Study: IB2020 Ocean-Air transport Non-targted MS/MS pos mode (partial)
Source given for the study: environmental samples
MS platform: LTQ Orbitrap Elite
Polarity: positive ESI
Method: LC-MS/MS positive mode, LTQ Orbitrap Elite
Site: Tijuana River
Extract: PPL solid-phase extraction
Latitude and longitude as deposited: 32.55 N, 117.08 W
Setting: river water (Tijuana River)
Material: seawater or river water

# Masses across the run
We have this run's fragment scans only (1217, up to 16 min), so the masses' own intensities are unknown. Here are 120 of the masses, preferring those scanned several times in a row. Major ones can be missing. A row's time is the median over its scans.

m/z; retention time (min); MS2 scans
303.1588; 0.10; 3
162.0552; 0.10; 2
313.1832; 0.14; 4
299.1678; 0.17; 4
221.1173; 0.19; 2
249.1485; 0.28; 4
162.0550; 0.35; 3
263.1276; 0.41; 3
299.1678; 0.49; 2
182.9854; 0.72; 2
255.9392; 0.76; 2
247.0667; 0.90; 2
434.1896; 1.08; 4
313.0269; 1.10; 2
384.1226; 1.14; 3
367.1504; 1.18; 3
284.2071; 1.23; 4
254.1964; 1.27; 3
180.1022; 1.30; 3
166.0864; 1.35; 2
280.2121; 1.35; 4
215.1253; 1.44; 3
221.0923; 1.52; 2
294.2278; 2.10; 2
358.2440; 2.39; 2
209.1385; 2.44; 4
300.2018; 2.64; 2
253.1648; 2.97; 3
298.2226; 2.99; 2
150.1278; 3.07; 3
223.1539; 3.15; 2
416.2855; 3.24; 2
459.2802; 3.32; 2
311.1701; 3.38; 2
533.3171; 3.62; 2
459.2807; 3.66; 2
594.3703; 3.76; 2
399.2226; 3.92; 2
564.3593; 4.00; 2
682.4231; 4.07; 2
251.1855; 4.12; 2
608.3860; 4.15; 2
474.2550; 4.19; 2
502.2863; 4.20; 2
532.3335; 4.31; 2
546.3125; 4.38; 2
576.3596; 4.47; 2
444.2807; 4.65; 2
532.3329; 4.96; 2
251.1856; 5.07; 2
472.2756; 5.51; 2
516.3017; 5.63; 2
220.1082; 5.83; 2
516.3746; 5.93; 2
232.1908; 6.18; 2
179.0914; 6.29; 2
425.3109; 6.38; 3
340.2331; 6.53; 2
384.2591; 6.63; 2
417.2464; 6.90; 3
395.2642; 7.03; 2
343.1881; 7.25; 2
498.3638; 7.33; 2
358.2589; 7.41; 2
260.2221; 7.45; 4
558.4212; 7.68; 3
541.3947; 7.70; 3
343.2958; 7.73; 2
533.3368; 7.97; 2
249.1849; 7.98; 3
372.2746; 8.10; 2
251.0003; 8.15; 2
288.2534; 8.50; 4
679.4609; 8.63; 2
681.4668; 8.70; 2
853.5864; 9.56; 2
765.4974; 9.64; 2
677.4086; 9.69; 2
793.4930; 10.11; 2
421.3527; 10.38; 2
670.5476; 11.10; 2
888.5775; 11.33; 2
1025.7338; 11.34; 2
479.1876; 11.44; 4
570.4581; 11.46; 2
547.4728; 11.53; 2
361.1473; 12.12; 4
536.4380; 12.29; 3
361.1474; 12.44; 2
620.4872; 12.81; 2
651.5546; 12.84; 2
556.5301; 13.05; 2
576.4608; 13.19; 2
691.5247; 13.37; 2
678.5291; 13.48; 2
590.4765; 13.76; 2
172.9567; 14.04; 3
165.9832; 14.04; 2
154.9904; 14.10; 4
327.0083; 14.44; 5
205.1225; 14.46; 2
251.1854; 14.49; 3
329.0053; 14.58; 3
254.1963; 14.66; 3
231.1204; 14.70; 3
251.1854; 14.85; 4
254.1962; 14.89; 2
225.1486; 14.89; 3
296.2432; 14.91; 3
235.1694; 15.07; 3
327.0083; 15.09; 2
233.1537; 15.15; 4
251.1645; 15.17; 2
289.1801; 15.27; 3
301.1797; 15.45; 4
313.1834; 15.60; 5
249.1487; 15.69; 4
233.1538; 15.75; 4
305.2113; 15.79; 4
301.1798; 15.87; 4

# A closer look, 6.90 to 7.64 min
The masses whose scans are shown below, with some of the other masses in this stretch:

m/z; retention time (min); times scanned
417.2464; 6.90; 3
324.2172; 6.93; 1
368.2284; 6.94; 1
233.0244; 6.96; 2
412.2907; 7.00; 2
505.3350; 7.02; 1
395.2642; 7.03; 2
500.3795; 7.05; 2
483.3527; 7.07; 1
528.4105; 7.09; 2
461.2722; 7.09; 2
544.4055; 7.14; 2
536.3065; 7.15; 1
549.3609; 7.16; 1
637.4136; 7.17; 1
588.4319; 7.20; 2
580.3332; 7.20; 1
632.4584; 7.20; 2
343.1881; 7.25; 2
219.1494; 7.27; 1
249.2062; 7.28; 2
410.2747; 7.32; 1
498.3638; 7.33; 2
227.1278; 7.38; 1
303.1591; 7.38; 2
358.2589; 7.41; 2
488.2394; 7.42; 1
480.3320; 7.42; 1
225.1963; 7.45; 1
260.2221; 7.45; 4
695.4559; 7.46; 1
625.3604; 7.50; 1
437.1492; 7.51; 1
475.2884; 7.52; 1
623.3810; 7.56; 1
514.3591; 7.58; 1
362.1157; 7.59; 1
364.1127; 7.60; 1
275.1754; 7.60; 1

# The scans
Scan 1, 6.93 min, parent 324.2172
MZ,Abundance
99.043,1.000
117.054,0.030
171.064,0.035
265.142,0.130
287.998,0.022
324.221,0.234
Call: The ion is C18H30NO4+.
Assigned peaks:
- m/z 99.043 C5H7O2+
- m/z 265.142 C15H21O4+ (loss of C3H9N)

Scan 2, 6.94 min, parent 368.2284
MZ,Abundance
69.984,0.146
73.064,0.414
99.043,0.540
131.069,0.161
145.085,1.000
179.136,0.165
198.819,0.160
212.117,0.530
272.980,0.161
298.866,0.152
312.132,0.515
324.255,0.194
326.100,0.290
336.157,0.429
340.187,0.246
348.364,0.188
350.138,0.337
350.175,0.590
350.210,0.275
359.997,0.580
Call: By mass alone: 145.085 C7H13O3+, 131.069 C6H11O3+, 99.043 C5H7O2+, 73.064 C4H9O+. No formula scored well. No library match.

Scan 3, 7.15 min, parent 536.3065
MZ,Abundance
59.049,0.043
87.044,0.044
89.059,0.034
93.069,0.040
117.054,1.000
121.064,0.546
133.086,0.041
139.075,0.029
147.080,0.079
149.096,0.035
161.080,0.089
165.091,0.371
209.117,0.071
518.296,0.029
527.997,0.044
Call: The ion is C25H46NO11+. Class: Phenol ethers.
Assigned peaks:
- m/z 59.049 C3H7O+
- m/z 87.044 C4H7O2+
- m/z 93.069 C7H9+
- m/z 117.054 C5H9O3+
- m/z 121.064 C8H9O+
- m/z 133.086 C6H13O3+
- m/z 147.080 C10H11O+
- m/z 161.080 C7H13O4+
- m/z 165.091 C10H13O2+
- m/z 209.117 C12H17O3+

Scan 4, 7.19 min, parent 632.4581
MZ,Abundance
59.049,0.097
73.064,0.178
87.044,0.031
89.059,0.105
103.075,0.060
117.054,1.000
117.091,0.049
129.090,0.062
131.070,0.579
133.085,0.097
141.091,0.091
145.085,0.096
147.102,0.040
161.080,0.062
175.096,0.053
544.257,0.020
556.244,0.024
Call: Ion C30H66NO12+, likely [M+NH4]+ of C30H62O12; structure open.
Assigned peaks:
- m/z 59.049 C3H7O+
- m/z 73.064 C4H9O+
- m/z 89.059 C4H9O2+
- m/z 103.075 C5H11O2+
- m/z 117.054 C5H9O3+
- m/z 117.091 C6H13O2+
- m/z 129.090 C7H13O2+
- m/z 131.070 C6H11O3+
- m/z 133.085 C6H13O3+
- m/z 141.091 C8H13O2+
- m/z 145.085 C7H13O3+
- m/z 161.080 C7H13O4+
- m/z 175.096 C8H15O4+

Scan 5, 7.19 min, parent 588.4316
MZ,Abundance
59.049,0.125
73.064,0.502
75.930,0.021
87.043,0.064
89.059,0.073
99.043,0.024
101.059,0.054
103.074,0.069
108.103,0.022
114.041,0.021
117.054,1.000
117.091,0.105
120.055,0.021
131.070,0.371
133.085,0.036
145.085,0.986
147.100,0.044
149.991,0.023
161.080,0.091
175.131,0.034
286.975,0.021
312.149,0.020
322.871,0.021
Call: Ion C28H62NO11+, likely [M+NH4]+ of C28H58O11; structure open.
Assigned peaks:
- m/z 59.049 C3H7O+
- m/z 73.064 C4H9O+
- m/z 87.043 C4H7O2+
- m/z 89.059 C4H9O2+
- m/z 101.059 C5H9O2+
- m/z 103.074 C5H11O2+
- m/z 117.054 C5H9O3+
- m/z 117.091 C6H13O2+
- m/z 131.070 C6H11O3+
- m/z 145.085 C7H13O3+
- m/z 147.100 C7H15O3+
- m/z 161.080 C7H13O4+

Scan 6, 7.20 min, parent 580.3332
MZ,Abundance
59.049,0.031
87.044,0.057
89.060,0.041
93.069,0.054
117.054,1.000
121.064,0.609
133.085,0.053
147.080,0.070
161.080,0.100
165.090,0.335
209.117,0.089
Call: [M+NH4]+ of C27H46O12; best candidate, uncertain: COC(=O)COCCOCCOCCOCCOCCOCCOCCOCCOCCOc1ccccc1. Class: Phenol ethers.
Structure candidates for C27H46O12 [M+NH4]+, most likely first:
- COC(=O)COCCOCCOCCOCCOCCOCCOCCOCCOCCOc1ccccc1, p=0.57
- O=C(O)CCOCCOCCOCCOCCOCCOCCOCCOCCOCCOc1ccccc1, p=0.06
- something else, p=0.37
Assigned peaks:
- m/z 87.044 C4H7O2+
- m/z 89.060 C4H9O2+
- m/z 93.069 C7H9+
- m/z 117.054 C5H9O3+
- m/z 121.064 C8H9O+
- m/z 133.085 C6H13O3+
- m/z 147.080 C10H11O+
- m/z 161.080 C7H13O4+
- m/z 165.090 C10H13O2+
- m/z 209.117 C12H17O3+

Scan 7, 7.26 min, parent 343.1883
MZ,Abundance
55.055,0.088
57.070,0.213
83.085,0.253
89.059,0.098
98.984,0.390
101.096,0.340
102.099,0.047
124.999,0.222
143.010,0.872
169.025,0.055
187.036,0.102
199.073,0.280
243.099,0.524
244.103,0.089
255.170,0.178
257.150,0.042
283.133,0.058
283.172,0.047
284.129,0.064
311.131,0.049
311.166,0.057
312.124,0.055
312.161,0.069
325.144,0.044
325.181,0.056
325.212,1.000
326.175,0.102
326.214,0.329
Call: The ion is C14H32O7P+. Class: Organic phosphoric acids and derivatives.
Assigned peaks:
- m/z 55.055 C4H7+
- m/z 57.070 C4H9+
- m/z 83.085 C6H11+
- m/z 89.059 C4H9O2+
- m/z 98.984 H4O4P+
- m/z 101.096 C6H13O+
- m/z 124.999 C2H6O4P+
- m/z 143.010 C2H8O5P+
- m/z 169.025 C4H10O5P+ (loss of C10H22O2)
- m/z 187.036 C4H12O6P+ (loss of C10H20O)
- m/z 199.073 C6H16O5P+ (loss of C8H16O2)
- m/z 243.099 C8H20O6P+ (loss of C6H12O)
- m/z 257.150 C10H26O5P+ (loss of C4H6O2)

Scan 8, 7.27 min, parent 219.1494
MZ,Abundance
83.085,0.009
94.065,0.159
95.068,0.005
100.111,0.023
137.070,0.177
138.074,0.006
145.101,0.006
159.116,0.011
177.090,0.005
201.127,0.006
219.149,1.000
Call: [M+H]+ of C13H18N2O, probably 1-cyclohexyl-3-phenylurea, O=C(Nc1ccccc1)NC1CCCCC1. Class: Benzene and substituted derivatives.
Structure candidates for C13H18N2O [M+H]+, most likely first:
- 1-cyclohexyl-3-phenylurea, O=C(Nc1ccccc1)NC1CCCCC1, p=0.76
- something else, p=0.24
Assigned peaks:
- m/z 83.085 C6H11+ (loss of C7H8N2O)
- m/z 94.065 C6H8N+ (loss of C7H11NO)
- m/z 100.111 C6H14N+ (loss of C7H5NO)
- m/z 137.070 C7H9N2O+ (loss of C6H10)
- m/z 159.116 C12H15+ (loss of CH4N2O)
- m/z 219.149 C13H19N2O+ precursor

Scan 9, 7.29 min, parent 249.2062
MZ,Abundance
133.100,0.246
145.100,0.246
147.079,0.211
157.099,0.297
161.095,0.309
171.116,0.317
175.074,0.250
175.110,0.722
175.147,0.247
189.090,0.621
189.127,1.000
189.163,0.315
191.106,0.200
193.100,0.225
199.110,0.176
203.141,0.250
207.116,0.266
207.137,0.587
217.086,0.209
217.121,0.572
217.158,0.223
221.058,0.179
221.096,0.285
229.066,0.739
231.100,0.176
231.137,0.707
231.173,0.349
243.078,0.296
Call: Tentative composition C13H29O4+. This spectrum alone may not be enough to confirm it.

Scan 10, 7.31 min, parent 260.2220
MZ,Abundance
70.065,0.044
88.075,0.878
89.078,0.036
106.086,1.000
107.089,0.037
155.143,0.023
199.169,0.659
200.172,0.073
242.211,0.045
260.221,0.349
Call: [M+H]+ of C14H29NO3, probably N,N-bis(2-hydroxyethyl)decanamide, CCCCCCCCCC(=O)N(CCO)CCO. Class: Fatty Acyls.
Structure candidates for C14H29NO3 [M+H]+, most likely first:
- N,N-bis(2-hydroxyethyl)decanamide, CCCCCCCCCC(=O)N(CCO)CCO, p=0.77
- something else, p=0.23
Assigned peaks:
- m/z 70.065 C4H8N+ (loss of C10H22O3)
- m/z 88.075 C4H10NO+ (loss of C10H20O2)
- m/z 106.086 C4H12NO2+ from *N(CCO)CCO
- m/z 199.169 C12H23O2+ (loss of C2H7NO)
- m/z 242.211 C14H28NO2+ (loss of H2O)
- m/z 260.221 C14H30NO3+ precursor

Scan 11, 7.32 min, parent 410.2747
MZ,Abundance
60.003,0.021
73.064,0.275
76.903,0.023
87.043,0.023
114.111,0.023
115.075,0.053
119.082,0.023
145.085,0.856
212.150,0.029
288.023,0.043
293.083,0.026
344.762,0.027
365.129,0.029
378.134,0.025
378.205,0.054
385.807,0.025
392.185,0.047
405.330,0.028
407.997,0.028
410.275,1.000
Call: Tentative formulas, best first: C19H40NO8+ 0.51. If C19H40NO8+: peaks explained: 145.085 C7H13O3+, 115.075 C6H11O2+, 73.064 C4H9O+. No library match.

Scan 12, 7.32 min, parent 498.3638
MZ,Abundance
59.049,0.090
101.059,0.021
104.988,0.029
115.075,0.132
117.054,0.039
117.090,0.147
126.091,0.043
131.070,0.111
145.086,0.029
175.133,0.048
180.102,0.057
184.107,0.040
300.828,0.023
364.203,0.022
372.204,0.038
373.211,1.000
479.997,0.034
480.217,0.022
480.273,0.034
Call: The ion is C24H52NO9+. A better scan would help confirm this.

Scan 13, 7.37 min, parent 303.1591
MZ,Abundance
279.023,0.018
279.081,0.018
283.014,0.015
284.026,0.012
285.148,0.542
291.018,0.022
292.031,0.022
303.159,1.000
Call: Ion C18H23O4+, likely [M+H]+ of C18H22O4; structure open.
Structure candidates for C18H22O4 [M+H]+, most likely first:
- CC1=CC2c3c(cc(C)c(C(=O)O)c3O)OC(C)(C)C2CC1, p=0.11
- something else, p=0.89
Assigned peaks:
- m/z 285.148 C18H21O3+ (loss of H2O)
- m/z 303.159 C18H23O4+ precursor

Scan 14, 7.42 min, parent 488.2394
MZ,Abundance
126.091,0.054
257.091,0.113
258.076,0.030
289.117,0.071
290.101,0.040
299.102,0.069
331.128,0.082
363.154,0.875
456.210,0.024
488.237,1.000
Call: By mass alone: 126.091 C7H12NO+. Tentative formulas, best first: C25H34N3O7+ 0.48. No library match.

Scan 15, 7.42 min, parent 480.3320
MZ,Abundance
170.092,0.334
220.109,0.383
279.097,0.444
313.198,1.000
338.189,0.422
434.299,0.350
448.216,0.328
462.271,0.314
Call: The ion is C27H46NO6+. A better scan would help confirm this.

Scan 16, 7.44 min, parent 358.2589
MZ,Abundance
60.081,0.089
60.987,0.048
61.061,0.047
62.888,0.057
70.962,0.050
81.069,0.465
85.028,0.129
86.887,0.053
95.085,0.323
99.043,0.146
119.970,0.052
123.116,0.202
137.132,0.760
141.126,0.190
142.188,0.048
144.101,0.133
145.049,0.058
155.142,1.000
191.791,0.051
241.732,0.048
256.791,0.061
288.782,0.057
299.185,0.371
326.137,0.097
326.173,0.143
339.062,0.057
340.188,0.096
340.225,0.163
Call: Tentative formulas, best first: C19H36NO5+ 0.65. The first would be C19H35NO5 as [M+H]+. If C19H36NO5+: fragments: 155.142 C10H19O+, 145.049 C6H9O4+, 144.101 C7H14NO2+, 141.126 C9H17O+, 137.132 C10H17+, 123.116 C9H15+, 99.043 C5H7O2+, 95.085 C7H11+, 85.028 C4H5O2+, 81.069 C6H9+, 60.081 C3H10N+. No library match.

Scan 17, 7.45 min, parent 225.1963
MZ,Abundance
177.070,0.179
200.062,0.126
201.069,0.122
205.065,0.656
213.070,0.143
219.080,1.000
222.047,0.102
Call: The ion is C13H25N2O+. A better scan would help confirm this.

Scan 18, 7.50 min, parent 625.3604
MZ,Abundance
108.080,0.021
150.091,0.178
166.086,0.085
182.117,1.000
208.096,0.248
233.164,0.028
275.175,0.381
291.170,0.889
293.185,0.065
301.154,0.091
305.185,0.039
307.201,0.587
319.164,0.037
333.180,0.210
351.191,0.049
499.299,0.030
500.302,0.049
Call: Tentative composition C34H49N4O7+.
Assigned peaks:
- m/z 150.091 C9H12NO+
- m/z 166.086 C9H12NO2+
- m/z 182.117 C10H16NO2+
- m/z 208.096 C11H14NO3+
- m/z 275.175 C16H23N2O2+
- m/z 291.170 C16H23N2O3+
- m/z 293.185 C16H25N2O3+
- m/z 301.154 C17H21N2O3+
- m/z 307.201 C17H27N2O3+
- m/z 333.180 C18H25N2O4+
- m/z 351.191 C18H27N2O5+

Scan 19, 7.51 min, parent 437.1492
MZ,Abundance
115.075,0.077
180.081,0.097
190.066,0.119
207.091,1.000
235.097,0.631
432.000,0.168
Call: Losartan carboxylic acid, CCCCc1nc(Cl)c(C(=O)O)n1Cc1ccc(-c2ccccc2-c2nn[nH]n2)cc1; C22H21ClN6O2, [M+H]+. No standard was run. Class: Benzene and substituted derivatives.
Structure candidates for C22H21ClN6O2 [M+H]+, most likely first:
- Losartan carboxylic acid, CCCCc1nc(Cl)c(C(=O)O)n1Cc1ccc(-c2ccccc2-c2nn[nH]n2)cc1, p=0.94
- something else, p=0.06
Assigned peaks:
- m/z 115.075 C6H11O2+
- m/z 207.091 C14H11N2+
- m/z 235.097 C14H11N4+ from *Cc1ccc(-c2ccccc2-c2nn[nH]n2)cc1

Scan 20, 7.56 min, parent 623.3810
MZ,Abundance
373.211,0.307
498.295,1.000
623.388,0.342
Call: Tentative composition C35H51N4O6+.
Assigned peaks:
- m/z 373.211 C21H29N2O4+

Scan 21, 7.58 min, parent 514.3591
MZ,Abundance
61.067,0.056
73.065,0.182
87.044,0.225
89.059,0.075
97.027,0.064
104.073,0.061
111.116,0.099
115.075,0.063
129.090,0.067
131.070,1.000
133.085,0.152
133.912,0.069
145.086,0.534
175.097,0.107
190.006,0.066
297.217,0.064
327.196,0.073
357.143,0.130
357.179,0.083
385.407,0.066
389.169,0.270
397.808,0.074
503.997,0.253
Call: Ion C24H52NO10+, likely [M+NH4]+ of C24H48O10; structure open. Class: Fatty Acyls. A better scan would help confirm this.
Assigned peaks:
- m/z 73.065 C4H9O+
- m/z 87.044 C4H7O2+
- m/z 89.059 C4H9O2+
- m/z 97.027 C5H5O2+
- m/z 111.116 C8H15+
- m/z 115.075 C6H11O2+
- m/z 129.090 C7H13O2+
- m/z 131.070 C6H11O3+
- m/z 133.085 C6H13O3+
- m/z 145.086 C7H13O3+

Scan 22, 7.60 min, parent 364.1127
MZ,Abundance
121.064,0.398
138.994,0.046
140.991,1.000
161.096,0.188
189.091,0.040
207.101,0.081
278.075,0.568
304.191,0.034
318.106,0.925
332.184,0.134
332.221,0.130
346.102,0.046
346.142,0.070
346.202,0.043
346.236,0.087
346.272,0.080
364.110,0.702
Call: Precursor loses CH2O2 to 318.106. Tentative formulas, best first: C17H19FN3O3S+ 0.81. The first would be C17H18FN3O3S as [M+H]+. If C17H19FN3O3S+: assigned ions: 318.106 C16H17FN3OS+, 278.075 C13H13FN3OS+, 207.101 C12H15O3+, 140.991 C5H2FN2S+, 121.064 C8H9O+. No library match.

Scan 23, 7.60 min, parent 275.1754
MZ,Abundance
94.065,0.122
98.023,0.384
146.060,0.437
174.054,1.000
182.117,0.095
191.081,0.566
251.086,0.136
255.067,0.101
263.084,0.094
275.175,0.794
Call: Ion C16H23N2O2+, likely [M+H]+ of C16H22N2O2; structure open.
Assigned peaks:
- m/z 94.065 C6H8N+ (loss of C10H15NO2)
- m/z 98.023 C4H4NO2+ (loss of C12H19N)
- m/z 146.060 C9H8NO+ (loss of C7H15NO)
- m/z 174.054 C10H8NO2+ (loss of C6H15N)
- m/z 182.117 C10H16NO2+ (loss of C6H7N)
- m/z 191.081 C10H11N2O2+ (loss of C6H12)
- m/z 275.175 C16H23N2O2+ precursor

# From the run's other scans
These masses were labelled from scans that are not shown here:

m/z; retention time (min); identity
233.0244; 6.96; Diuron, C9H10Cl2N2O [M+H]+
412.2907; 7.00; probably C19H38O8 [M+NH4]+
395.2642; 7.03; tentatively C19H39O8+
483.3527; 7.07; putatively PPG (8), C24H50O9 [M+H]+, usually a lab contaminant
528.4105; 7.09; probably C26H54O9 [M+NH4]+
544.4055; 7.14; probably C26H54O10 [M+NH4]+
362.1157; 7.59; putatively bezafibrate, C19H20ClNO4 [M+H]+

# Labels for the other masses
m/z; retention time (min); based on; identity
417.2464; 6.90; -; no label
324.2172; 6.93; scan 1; C18H30NO4+
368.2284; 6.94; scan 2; no label
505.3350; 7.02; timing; probably [M+Na]+ of the molecule that gives 483.3527 (putatively PPG (8)), usually a lab contaminant
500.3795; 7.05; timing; probably [M+NH4]+ of the molecule that gives 483.3527 (putatively PPG (8)), usually a lab contaminant
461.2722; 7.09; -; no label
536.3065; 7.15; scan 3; C25H46NO11+
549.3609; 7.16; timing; probably [M+Na]+ of the molecule that gives 544.4055 (C26H54O10)
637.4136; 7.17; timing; probably [M+Na]+ of the molecule that gives 632.4584 (C30H62O12)
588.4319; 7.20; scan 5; probably C28H58O11 [M+NH4]+
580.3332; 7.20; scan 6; tentatively COC(=O)COCCOCCOCCOCCOCCOCCOCCOCCOCCOc1ccccc1, C27H46O12 [M+NH4]+, usually a lab contaminant
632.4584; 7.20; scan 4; probably C30H62O12 [M+NH4]+
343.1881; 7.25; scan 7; C14H32O7P+
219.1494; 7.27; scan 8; likely 1-cyclohexyl-3-phenylurea, C13H18N2O [M+H]+
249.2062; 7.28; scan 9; tentatively C13H29O4+
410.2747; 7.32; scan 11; no label
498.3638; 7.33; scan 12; probably C24H52NO9+
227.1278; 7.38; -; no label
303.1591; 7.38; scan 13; probably C18H22O4 [M+H]+
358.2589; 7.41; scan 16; no label
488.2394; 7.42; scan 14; no label
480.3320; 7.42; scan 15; probably C27H46NO6+
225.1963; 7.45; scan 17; probably C13H25N2O+
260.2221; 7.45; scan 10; likely N,N-bis(2-hydroxyethyl)decanamide, C14H29NO3 [M+H]+, usually a lab contaminant
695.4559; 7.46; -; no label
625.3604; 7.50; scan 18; tentatively C34H49N4O7+
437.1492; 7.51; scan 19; Losartan carboxylic acid, C22H21ClN6O2 [M+H]+
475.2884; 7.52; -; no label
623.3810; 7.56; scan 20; tentatively C35H51N4O6+
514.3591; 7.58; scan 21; probably C24H48O10 [M+NH4]+
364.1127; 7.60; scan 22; no label
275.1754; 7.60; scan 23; probably C16H22N2O2 [M+H]+

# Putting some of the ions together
- At 7.07 min, 3 masses probably come from one molecule, putatively PPG (8) (C24H50O9), usually a lab contaminant: 483.3527 [M+H]+, 505.3350 [M+Na]+ and 500.3795 [M+NH4]+.
- At 7.14 min, 2 masses probably come from one molecule, C26H54O10: 544.4055 [M+NH4]+ and 549.3609 [M+Na]+.
- At 7.20 min, 2 masses probably come from one molecule, C30H62O12: 632.4584 [M+NH4]+ and 637.4136 [M+Na]+.